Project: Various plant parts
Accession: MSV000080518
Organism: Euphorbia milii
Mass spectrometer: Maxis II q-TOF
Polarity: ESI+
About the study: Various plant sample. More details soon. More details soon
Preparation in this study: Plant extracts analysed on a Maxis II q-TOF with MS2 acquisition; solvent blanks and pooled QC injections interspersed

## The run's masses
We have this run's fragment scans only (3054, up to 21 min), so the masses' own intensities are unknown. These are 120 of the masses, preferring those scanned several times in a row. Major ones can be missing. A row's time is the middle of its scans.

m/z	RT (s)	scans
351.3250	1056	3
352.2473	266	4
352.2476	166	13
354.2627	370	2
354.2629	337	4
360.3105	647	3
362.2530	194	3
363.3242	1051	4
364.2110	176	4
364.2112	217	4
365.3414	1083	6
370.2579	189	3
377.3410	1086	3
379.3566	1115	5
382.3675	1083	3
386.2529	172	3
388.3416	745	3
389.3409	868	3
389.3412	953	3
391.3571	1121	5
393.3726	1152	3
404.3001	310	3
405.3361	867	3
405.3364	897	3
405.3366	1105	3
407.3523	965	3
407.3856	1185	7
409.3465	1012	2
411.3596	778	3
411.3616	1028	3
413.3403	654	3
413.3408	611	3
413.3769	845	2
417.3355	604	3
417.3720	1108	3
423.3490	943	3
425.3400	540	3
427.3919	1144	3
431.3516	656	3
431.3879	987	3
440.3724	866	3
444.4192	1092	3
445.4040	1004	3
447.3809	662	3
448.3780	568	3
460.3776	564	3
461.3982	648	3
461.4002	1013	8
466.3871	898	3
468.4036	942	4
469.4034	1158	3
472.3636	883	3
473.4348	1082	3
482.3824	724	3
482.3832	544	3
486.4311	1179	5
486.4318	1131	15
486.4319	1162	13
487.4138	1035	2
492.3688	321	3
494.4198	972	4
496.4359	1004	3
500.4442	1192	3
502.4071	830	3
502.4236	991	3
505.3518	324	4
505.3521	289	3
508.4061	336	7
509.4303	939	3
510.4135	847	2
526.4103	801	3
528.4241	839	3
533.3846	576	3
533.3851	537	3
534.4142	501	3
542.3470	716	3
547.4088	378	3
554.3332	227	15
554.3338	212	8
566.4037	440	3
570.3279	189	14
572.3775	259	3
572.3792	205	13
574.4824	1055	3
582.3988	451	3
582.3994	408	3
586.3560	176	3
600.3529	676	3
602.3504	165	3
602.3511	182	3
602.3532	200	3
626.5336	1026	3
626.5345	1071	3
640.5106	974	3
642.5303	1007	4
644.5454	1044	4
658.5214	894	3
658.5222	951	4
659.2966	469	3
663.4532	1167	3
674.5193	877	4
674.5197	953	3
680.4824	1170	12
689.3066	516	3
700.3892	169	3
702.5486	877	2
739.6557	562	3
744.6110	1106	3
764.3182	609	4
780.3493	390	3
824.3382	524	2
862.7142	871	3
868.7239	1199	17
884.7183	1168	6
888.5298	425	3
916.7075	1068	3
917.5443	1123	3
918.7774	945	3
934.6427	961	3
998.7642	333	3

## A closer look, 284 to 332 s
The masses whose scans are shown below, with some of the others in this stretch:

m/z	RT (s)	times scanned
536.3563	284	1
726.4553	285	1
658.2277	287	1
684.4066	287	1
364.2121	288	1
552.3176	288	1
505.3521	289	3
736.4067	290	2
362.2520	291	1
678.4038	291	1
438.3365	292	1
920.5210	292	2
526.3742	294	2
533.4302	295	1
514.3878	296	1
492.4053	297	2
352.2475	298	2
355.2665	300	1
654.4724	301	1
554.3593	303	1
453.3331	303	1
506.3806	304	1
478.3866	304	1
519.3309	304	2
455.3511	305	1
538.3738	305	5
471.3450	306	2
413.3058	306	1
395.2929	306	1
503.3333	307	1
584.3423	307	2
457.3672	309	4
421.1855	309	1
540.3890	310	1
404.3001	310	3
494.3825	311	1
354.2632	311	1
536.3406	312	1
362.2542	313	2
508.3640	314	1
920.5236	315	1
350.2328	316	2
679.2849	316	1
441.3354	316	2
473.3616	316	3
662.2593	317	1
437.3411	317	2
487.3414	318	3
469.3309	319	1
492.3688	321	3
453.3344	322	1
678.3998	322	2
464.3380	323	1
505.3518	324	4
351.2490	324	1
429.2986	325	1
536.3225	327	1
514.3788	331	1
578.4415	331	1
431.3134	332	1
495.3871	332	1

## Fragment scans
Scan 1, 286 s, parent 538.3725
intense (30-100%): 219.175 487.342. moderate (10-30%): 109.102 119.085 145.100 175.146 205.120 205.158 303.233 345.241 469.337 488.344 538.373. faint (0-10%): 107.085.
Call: Ion C30H52NO7+, likely [M+NH4]+ of C30H48O7; structure open. A better scan would help confirm this. (p = 0.83).
Assigned peaks: 538.373 = C30H52NO7+ (precursor); 345.241 = C22H33O3+; 303.233 = C20H31O2+; 219.175 = C15H23O+; 205.158 = C14H21O+; 205.120 = C13H17O2+; 175.146 = C13H19+; 145.100 = C11H13+; 119.085 = C9H11+; 109.102 = C8H13+; 107.085 = C8H11+

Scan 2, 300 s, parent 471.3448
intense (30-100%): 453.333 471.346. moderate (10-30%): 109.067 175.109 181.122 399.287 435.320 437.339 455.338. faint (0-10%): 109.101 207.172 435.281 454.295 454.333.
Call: Best ion formula, uncertain: C30H47O4+. (p = 0.81).
Assigned peaks: 471.346 = C30H47O4+ (precursor); 453.333 = C30H45O3+ loss of H2O; 435.320 = C30H43O2+ loss of 2 H2O; 399.287 = C26H39O3+ loss of C4H8O; 207.172 = C14H23O+; 181.122 = C11H17O2+; 175.109 = C12H15O+; 109.101 = C8H13+

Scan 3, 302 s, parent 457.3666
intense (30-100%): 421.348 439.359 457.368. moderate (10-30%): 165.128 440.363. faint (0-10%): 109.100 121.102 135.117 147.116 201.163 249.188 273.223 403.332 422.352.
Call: Ion formula C30H49O3+; adduct and structure open. (p = 1.00).
Assigned peaks: 457.368 = C30H49O3+ (precursor); 439.359 = C30H47O2+ loss of H2O; 421.348 = C30H45O+ loss of 2 H2O; 403.332 = C30H43+ loss of 3 H2O; 273.223 = C19H29O+; 201.163 = C15H21+; 165.128 = C11H17O+; 147.116 = C11H15+; 135.117 = C10H15+; 109.100 = C8H13+

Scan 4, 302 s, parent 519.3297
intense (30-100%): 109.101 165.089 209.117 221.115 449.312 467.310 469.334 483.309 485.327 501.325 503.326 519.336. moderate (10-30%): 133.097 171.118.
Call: Best ion formula, uncertain: C30H47O7+. A better scan would help confirm this. (p = 0.77).
Structure candidates for C30H46O7 [M+H]+, most likely first: Cucurbitacin F, CC(C)(O)C=CC(=O)C(C)(O)C1C(O)CC2(C)C3CC=C4C(CC(O)C(O)C4(C)C)C3(C)C(=O)CC12C 17%; CC(C)(C=CCC(C(=O)O)C1C(O)CC2(C)C3=CC(=O)C4C(C)(C)C(O)CCC4(C)C3CCC12C)OO 5%; none of these 78%
Assigned peaks: 519.336 = C30H47O7+ (precursor); 501.325 = C30H45O6+ loss of H2O; 483.309 = C30H43O5+ loss of 2 H2O; 221.115 = C13H17O3+; 209.117 = C12H17O3+; 171.118 = C13H15+; 109.101 = C8H13+

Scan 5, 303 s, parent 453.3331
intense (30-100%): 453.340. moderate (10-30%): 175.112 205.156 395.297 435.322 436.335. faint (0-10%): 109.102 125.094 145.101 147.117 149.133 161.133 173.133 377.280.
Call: Best ion formula, uncertain: C30H45O3+. A better scan would help confirm this. (p = 0.83).
Assigned peaks: 453.340 = C30H45O3+ (precursor); 435.322 = C30H43O2+ loss of H2O; 395.297 = C27H39O2+ loss of C3H6O; 377.280 = C27H37O+ loss of C3H8O2; 205.156 = C14H21O+; 175.112 = C12H15O+; 173.133 = C13H17+; 147.117 = C11H15+; 145.101 = C11H13+; 125.094 = C8H13O+; 109.102 = C8H13+

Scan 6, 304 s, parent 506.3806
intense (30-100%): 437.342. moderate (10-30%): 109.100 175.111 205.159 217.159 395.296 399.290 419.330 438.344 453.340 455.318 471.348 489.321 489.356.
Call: Best ion formula, uncertain: C30H52NO5+. A better scan would help confirm this.

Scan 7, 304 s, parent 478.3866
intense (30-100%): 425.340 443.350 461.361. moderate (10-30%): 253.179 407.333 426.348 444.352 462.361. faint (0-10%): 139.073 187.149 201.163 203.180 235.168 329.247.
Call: Ion C29H52NO4+, likely [M+NH4]+ of C29H48O4; structure open. (p = 0.95).
Assigned peaks: 462.361 = C28H48NO4+ loss of CH4; 461.361 = C29H49O4+ loss of NH3; 443.350 = C29H47O3+ loss of H2O + NH3; 425.340 = C29H45O2+ loss of 2 H2O + NH3; 407.333 = C29H43O+; 253.179 = C15H25O3+; 235.168 = C15H23O2+; 203.180 = C15H23+; 201.163 = C15H21+

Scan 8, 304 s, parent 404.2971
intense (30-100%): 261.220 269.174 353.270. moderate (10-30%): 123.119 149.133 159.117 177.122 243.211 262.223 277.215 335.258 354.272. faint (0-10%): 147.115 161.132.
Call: Ion C21H42NO6+, likely [M+NH4]+ of C21H38O6; structure open.

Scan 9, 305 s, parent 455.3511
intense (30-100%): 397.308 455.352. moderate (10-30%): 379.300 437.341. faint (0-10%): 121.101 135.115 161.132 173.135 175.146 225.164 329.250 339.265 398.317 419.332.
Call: Ion formula C30H47O3+; adduct and structure open. (p = 1.00).
Assigned peaks: 455.352 = C30H47O3+ (precursor); 437.341 = C30H45O2+ loss of H2O; 419.332 = C30H43O+ loss of 2 H2O; 397.308 = C27H41O2+ loss of C3H6O; 379.300 = C27H39O+ loss of C3H8O2; 339.265 = C24H35O+; 329.250 = C22H33O2+; 225.164 = C17H21+; 175.146 = C13H19+; 135.115 = C10H15+

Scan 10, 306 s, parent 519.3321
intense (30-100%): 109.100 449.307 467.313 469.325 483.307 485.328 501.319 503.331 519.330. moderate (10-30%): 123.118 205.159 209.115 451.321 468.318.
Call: Best ion formula, uncertain: C30H47O7+.

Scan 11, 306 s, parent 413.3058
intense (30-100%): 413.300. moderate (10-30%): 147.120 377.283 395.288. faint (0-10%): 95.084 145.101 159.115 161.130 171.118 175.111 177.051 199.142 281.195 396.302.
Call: Best ion formula, uncertain: C27H41O3+.

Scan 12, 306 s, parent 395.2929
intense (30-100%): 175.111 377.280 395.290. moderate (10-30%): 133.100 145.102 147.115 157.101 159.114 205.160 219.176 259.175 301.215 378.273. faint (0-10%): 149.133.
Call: Losses from the precursor: H2O to 377.280. Candidate ion formulas, none certain: C22H39N2O4+ 0.41; C25H40NaO2+ 0.10. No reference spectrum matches.

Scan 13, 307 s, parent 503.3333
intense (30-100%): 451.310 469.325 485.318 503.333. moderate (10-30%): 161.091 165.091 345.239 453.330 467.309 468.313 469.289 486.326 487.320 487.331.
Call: Best ion formula, uncertain: C28H48NaO6+.

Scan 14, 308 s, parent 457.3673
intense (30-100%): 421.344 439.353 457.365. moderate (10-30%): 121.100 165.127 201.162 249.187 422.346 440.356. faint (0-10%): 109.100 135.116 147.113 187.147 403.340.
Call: Ion C30H49O3+, likely [M+H]+ of C30H48O3; structure open. (p = 0.84).
Assigned peaks: 457.365 = C30H49O3+ (precursor); 439.353 = C30H47O2+ loss of H2O; 421.344 = C30H45O+ loss of 2 H2O; 403.340 = C30H43+ loss of 3 H2O; 249.187 = C16H25O2+; 201.162 = C15H21+; 187.147 = C14H19+; 165.127 = C11H17O+; 135.116 = C10H15+; 109.100 = C8H13+

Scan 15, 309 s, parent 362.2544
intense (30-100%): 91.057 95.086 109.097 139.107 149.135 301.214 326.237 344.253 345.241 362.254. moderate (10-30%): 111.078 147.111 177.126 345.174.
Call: Small ions: 147.111 C6H15N2O2+. No formula scored well. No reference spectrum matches.

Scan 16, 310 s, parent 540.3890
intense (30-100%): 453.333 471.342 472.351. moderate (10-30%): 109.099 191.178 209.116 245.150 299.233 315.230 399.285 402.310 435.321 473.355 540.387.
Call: Ion formula C30H54NO7+; adduct and structure open. A better scan would help confirm this.

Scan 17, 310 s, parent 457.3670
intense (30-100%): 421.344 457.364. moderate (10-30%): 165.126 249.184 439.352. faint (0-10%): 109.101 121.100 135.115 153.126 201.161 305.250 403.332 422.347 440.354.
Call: Ion C30H49O3+, likely [M+H]+ of C30H48O3; structure open. (p = 0.87).
Assigned peaks: 457.364 = C30H49O3+ (precursor); 439.352 = C30H47O2+ loss of H2O; 421.344 = C30H45O+ loss of 2 H2O; 403.332 = C30H43+ loss of 3 H2O; 305.250 = C20H33O2+; 249.184 = C16H25O2+; 165.126 = C11H17O+; 153.126 = C10H17O+; 135.115 = C10H15+; 109.101 = C8H13+

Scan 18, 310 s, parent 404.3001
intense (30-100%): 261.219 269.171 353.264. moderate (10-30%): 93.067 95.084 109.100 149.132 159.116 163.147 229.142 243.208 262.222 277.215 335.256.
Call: Ion C21H42NO6+, likely [M+NH4]+ of C21H38O6; structure open. (p = 0.90).
Assigned peaks: 277.215 = C18H29O2+; 261.219 = C18H29O+; 243.208 = C18H27+; 229.142 = C12H21O4+; 163.147 = C12H19+; 159.116 = C12H15+; 109.100 = C8H13+; 95.084 = C7H11+

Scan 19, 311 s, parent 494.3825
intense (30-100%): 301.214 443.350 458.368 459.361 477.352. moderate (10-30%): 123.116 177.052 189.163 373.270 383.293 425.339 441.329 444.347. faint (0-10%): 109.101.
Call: Best ion formula, uncertain: C29H52NO5+.

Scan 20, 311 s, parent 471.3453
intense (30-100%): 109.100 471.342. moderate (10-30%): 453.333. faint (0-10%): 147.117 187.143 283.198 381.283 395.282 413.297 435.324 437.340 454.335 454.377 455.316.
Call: Best ion formula, uncertain: C30H47O4+. (p = 0.88).
Assigned peaks: 471.342 = C30H47O4+ (precursor); 455.316 = C29H43O4+ loss of CH4; 453.333 = C30H45O3+ loss of H2O; 435.324 = C30H43O2+ loss of 2 H2O; 147.117 = C11H15+; 109.100 = C8H13+

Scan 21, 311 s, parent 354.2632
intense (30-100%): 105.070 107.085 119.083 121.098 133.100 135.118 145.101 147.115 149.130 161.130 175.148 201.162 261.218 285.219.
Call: Ion C20H36NO4+, likely [M+NH4]+ of C20H32O4; structure open. (p = 0.82). Likely class: Prenol lipids.
Assigned peaks: 261.218 = C18H29O+ loss of C2H7NO3; 175.148 = C13H19+; 145.101 = C11H13+; 135.118 = C10H15+; 107.085 = C8H11+; 105.070 = C8H9+

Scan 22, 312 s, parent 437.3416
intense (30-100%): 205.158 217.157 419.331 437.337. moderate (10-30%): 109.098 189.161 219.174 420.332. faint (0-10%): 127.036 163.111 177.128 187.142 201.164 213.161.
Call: Best ion formula, uncertain: C30H45O2+. (p = 0.87).
Assigned peaks: 437.337 = C30H45O2+ (precursor); 419.331 = C30H43O+ loss of H2O; 219.174 = C15H23O+; 217.157 = C15H21O+; 205.158 = C14H21O+; 201.164 = C15H21+; 189.161 = C14H21+; 177.128 = C12H17O+; 163.111 = C11H15O+

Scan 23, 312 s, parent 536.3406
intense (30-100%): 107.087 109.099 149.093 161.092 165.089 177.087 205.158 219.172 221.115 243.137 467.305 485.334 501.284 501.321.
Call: Small ions: 107.087 C8H11+. No formula scored well. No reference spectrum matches.

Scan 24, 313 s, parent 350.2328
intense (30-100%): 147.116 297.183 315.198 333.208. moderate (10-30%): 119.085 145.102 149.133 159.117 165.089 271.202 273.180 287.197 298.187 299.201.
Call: Ion C20H32NO4+, likely [M+NH4]+ of C20H28O4; structure open. (p = 0.98).
Structure candidates for C20H28O4 [M+NH4]+, most likely first: CC1=C(C=O)CC2C1(C)CCC(C)C2(C)CCC1=CC(=O)OC1O 4%; CC1=C(C=O)CC2C1(C)CCC(C)C2(C)CCC(C=O)=CC(=O)O 4%; CC1CCC2(C)C(C(=O)O)=CCCC2C1(C)CCC1=CC(=O)OC1 3%; CC1CCC2C3(C)CCCC2(OC3=O)C1(C)CCC1=CC(=O)OC1 3%; none of these 86%
Assigned peaks: 333.208 = C20H29O4+ loss of NH3; 315.198 = C20H27O3+ loss of H2O + NH3; 297.183 = C20H25O2+ loss of 2 H2O + NH3; 287.197 = C19H27O2+ loss of CH5NO2; 165.089 = C10H13O2+; 159.117 = C12H15+; 147.116 = C11H15+; 145.102 = C11H13+; 119.085 = C9H11+

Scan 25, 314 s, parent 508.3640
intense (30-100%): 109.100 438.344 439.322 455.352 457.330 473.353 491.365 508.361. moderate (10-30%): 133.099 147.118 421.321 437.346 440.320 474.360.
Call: Best ion formula, uncertain: C29H50NO6+. (p = 0.54).
Assigned peaks: 508.361 = C29H50NO6+ (precursor); 147.118 = C11H15+; 109.100 = C8H13+

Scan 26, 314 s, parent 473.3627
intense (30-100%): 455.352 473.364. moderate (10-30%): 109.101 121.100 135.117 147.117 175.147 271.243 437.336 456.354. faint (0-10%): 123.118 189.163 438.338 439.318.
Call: Ion formula C30H49O4+; adduct and structure open. (p = 1.00).
Assigned peaks: 473.364 = C30H49O4+ (precursor); 455.352 = C30H47O3+ loss of H2O; 439.318 = C29H43O3+; 437.336 = C30H45O2+ loss of 2 H2O; 271.243 = C20H31+; 189.163 = C14H21+; 175.147 = C13H19+; 147.117 = C11H15+; 135.117 = C10H15+; 123.118 = C9H15+; 109.101 = C8H13+

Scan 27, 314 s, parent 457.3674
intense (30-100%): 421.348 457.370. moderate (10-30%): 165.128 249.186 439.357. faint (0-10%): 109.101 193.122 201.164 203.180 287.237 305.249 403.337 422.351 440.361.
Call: Ion formula C30H49O3+; adduct and structure open. (p = 1.00).
Assigned peaks: 457.370 = C30H49O3+ (precursor); 439.357 = C30H47O2+ loss of H2O; 421.348 = C30H45O+ loss of 2 H2O; 403.337 = C30H43+ loss of 3 H2O; 305.249 = C20H33O2+; 287.237 = C20H31O+; 249.186 = C16H25O2+; 203.180 = C15H23+; 201.164 = C15H21+; 193.122 = C12H17O2+; 165.128 = C11H17O+; 109.101 = C8H13+

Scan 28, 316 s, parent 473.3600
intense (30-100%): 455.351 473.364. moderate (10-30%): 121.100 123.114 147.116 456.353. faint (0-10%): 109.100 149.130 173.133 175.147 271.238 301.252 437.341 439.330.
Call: Ion C30H49O4+, likely [M+H]+ of C30H48O4; structure open. (p = 0.83).
Assigned peaks: 473.364 = C30H49O4+ (precursor); 455.351 = C30H47O3+ loss of H2O; 437.341 = C30H45O2+ loss of 2 H2O; 301.252 = C21H33O+; 175.147 = C13H19+; 173.133 = C13H17+; 147.116 = C11H15+; 109.100 = C8H13+

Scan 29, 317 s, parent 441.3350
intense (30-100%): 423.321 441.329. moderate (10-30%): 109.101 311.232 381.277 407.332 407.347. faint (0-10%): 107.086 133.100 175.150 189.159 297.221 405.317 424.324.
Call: Losses from the precursor: H2O to 423.321, H2S to 407.347, 2 H2O to 405.317. No formula scored well. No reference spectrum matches.

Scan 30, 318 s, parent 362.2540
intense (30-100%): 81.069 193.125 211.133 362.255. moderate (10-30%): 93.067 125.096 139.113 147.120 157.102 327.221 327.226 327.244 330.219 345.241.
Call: Small ions: 139.113 C9H15O+. No formula scored well. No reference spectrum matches.

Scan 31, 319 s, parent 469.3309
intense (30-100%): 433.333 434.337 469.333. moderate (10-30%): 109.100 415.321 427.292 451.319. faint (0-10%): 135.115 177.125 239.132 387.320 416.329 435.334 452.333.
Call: Best ion formula, uncertain: C30H45O4+.

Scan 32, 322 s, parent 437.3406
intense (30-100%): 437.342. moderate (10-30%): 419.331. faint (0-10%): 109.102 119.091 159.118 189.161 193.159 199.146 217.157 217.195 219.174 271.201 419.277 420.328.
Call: Best ion formula, uncertain: C30H45O2+. (p = 0.79).
Assigned peaks: 437.342 = C30H45O2+ (precursor); 419.331 = C30H43O+ loss of H2O; 219.174 = C15H23O+; 217.195 = C16H25+; 217.157 = C15H21O+; 199.146 = C15H19+; 193.159 = C13H21O+; 159.118 = C12H15+; 109.102 = C8H13+

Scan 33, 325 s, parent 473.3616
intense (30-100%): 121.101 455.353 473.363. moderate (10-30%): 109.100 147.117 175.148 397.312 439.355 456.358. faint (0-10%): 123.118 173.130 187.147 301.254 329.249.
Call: Ion formula C30H49O4+; adduct and structure open. (p = 1.00). Likely class: Prenol lipids.
Assigned peaks: 473.363 = C30H49O4+ (precursor); 455.353 = C30H47O3+ loss of H2O; 397.312 = C27H41O2+ loss of C3H8O2; 329.249 = C22H33O2+; 301.254 = C21H33O+; 187.147 = C14H19+; 175.148 = C13H19+; 147.117 = C11H15+; 123.118 = C9H15+; 109.100 = C8H13+

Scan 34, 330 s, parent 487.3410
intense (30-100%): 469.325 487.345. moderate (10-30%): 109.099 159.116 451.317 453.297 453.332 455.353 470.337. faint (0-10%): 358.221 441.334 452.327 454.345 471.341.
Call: Best ion formula, uncertain: C30H47O5+. (p = 0.62).
Assigned peaks: 487.345 = C30H47O5+ (precursor); 469.325 = C30H45O4+ loss of H2O; 453.297 = C29H41O4+; 451.317 = C30H43O3+ loss of 2 H2O; 441.334 = C29H45O3+ loss of CH2O2; 159.116 = C12H15+

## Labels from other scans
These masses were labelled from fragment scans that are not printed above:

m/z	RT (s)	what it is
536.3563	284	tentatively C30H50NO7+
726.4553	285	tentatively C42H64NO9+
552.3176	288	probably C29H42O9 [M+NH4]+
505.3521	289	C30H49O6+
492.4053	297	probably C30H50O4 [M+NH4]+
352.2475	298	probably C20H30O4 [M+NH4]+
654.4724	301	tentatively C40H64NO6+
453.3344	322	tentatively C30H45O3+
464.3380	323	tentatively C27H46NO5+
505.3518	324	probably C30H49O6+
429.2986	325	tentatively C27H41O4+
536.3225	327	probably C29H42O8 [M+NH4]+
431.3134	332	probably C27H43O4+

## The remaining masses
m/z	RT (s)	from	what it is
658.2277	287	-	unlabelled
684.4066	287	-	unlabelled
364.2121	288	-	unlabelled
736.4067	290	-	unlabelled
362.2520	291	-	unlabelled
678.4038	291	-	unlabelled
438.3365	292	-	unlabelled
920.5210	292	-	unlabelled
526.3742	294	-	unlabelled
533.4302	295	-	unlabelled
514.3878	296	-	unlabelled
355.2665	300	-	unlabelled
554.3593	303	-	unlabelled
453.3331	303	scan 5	tentatively C30H45O3+
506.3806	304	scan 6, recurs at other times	tentatively C30H52NO5+ (perhaps background, or a peak's tail)
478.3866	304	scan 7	probably C29H48O4 [M+NH4]+
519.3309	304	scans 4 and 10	tentatively C30H47O7+
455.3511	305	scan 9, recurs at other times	C30H47O3+ (perhaps background, or a peak's tail)
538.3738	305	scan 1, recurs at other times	probably C30H48O7 [M+NH4]+ (perhaps background, or a peak's tail)
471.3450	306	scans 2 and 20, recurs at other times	tentatively C30H47O4+ (perhaps background, or a peak's tail)
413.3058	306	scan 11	tentatively C27H41O3+
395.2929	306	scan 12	unlabelled
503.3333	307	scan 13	tentatively C28H48NaO6+
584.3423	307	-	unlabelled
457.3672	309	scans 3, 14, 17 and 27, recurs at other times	probably C30H48O3 [M+H]+ (perhaps background, or a peak's tail)
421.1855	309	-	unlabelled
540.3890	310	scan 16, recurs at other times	probably C30H54NO7+ (perhaps background, or a peak's tail)
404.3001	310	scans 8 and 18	probably C21H38O6 [M+NH4]+
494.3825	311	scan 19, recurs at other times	tentatively C29H52NO5+ (perhaps background, or a peak's tail)
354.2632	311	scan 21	probably C20H32O4 [M+NH4]+
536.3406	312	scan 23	unlabelled
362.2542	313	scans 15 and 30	unlabelled
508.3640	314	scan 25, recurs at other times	tentatively C29H50NO6+ (perhaps background, or a peak's tail)
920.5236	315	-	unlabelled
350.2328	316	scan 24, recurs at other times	probably C20H28O4 [M+NH4]+ (perhaps background, or a peak's tail)
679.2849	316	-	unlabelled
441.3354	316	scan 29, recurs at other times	unlabelled (perhaps background, or a peak's tail)
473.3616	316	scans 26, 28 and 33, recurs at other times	probably C30H48O4 [M+H]+ (perhaps background, or a peak's tail)
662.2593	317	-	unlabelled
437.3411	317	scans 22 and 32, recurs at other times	tentatively C30H45O2+ (perhaps background, or a peak's tail)
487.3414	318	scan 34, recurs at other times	tentatively C30H47O5+ (perhaps background, or a peak's tail)
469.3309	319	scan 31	tentatively C30H45O4+
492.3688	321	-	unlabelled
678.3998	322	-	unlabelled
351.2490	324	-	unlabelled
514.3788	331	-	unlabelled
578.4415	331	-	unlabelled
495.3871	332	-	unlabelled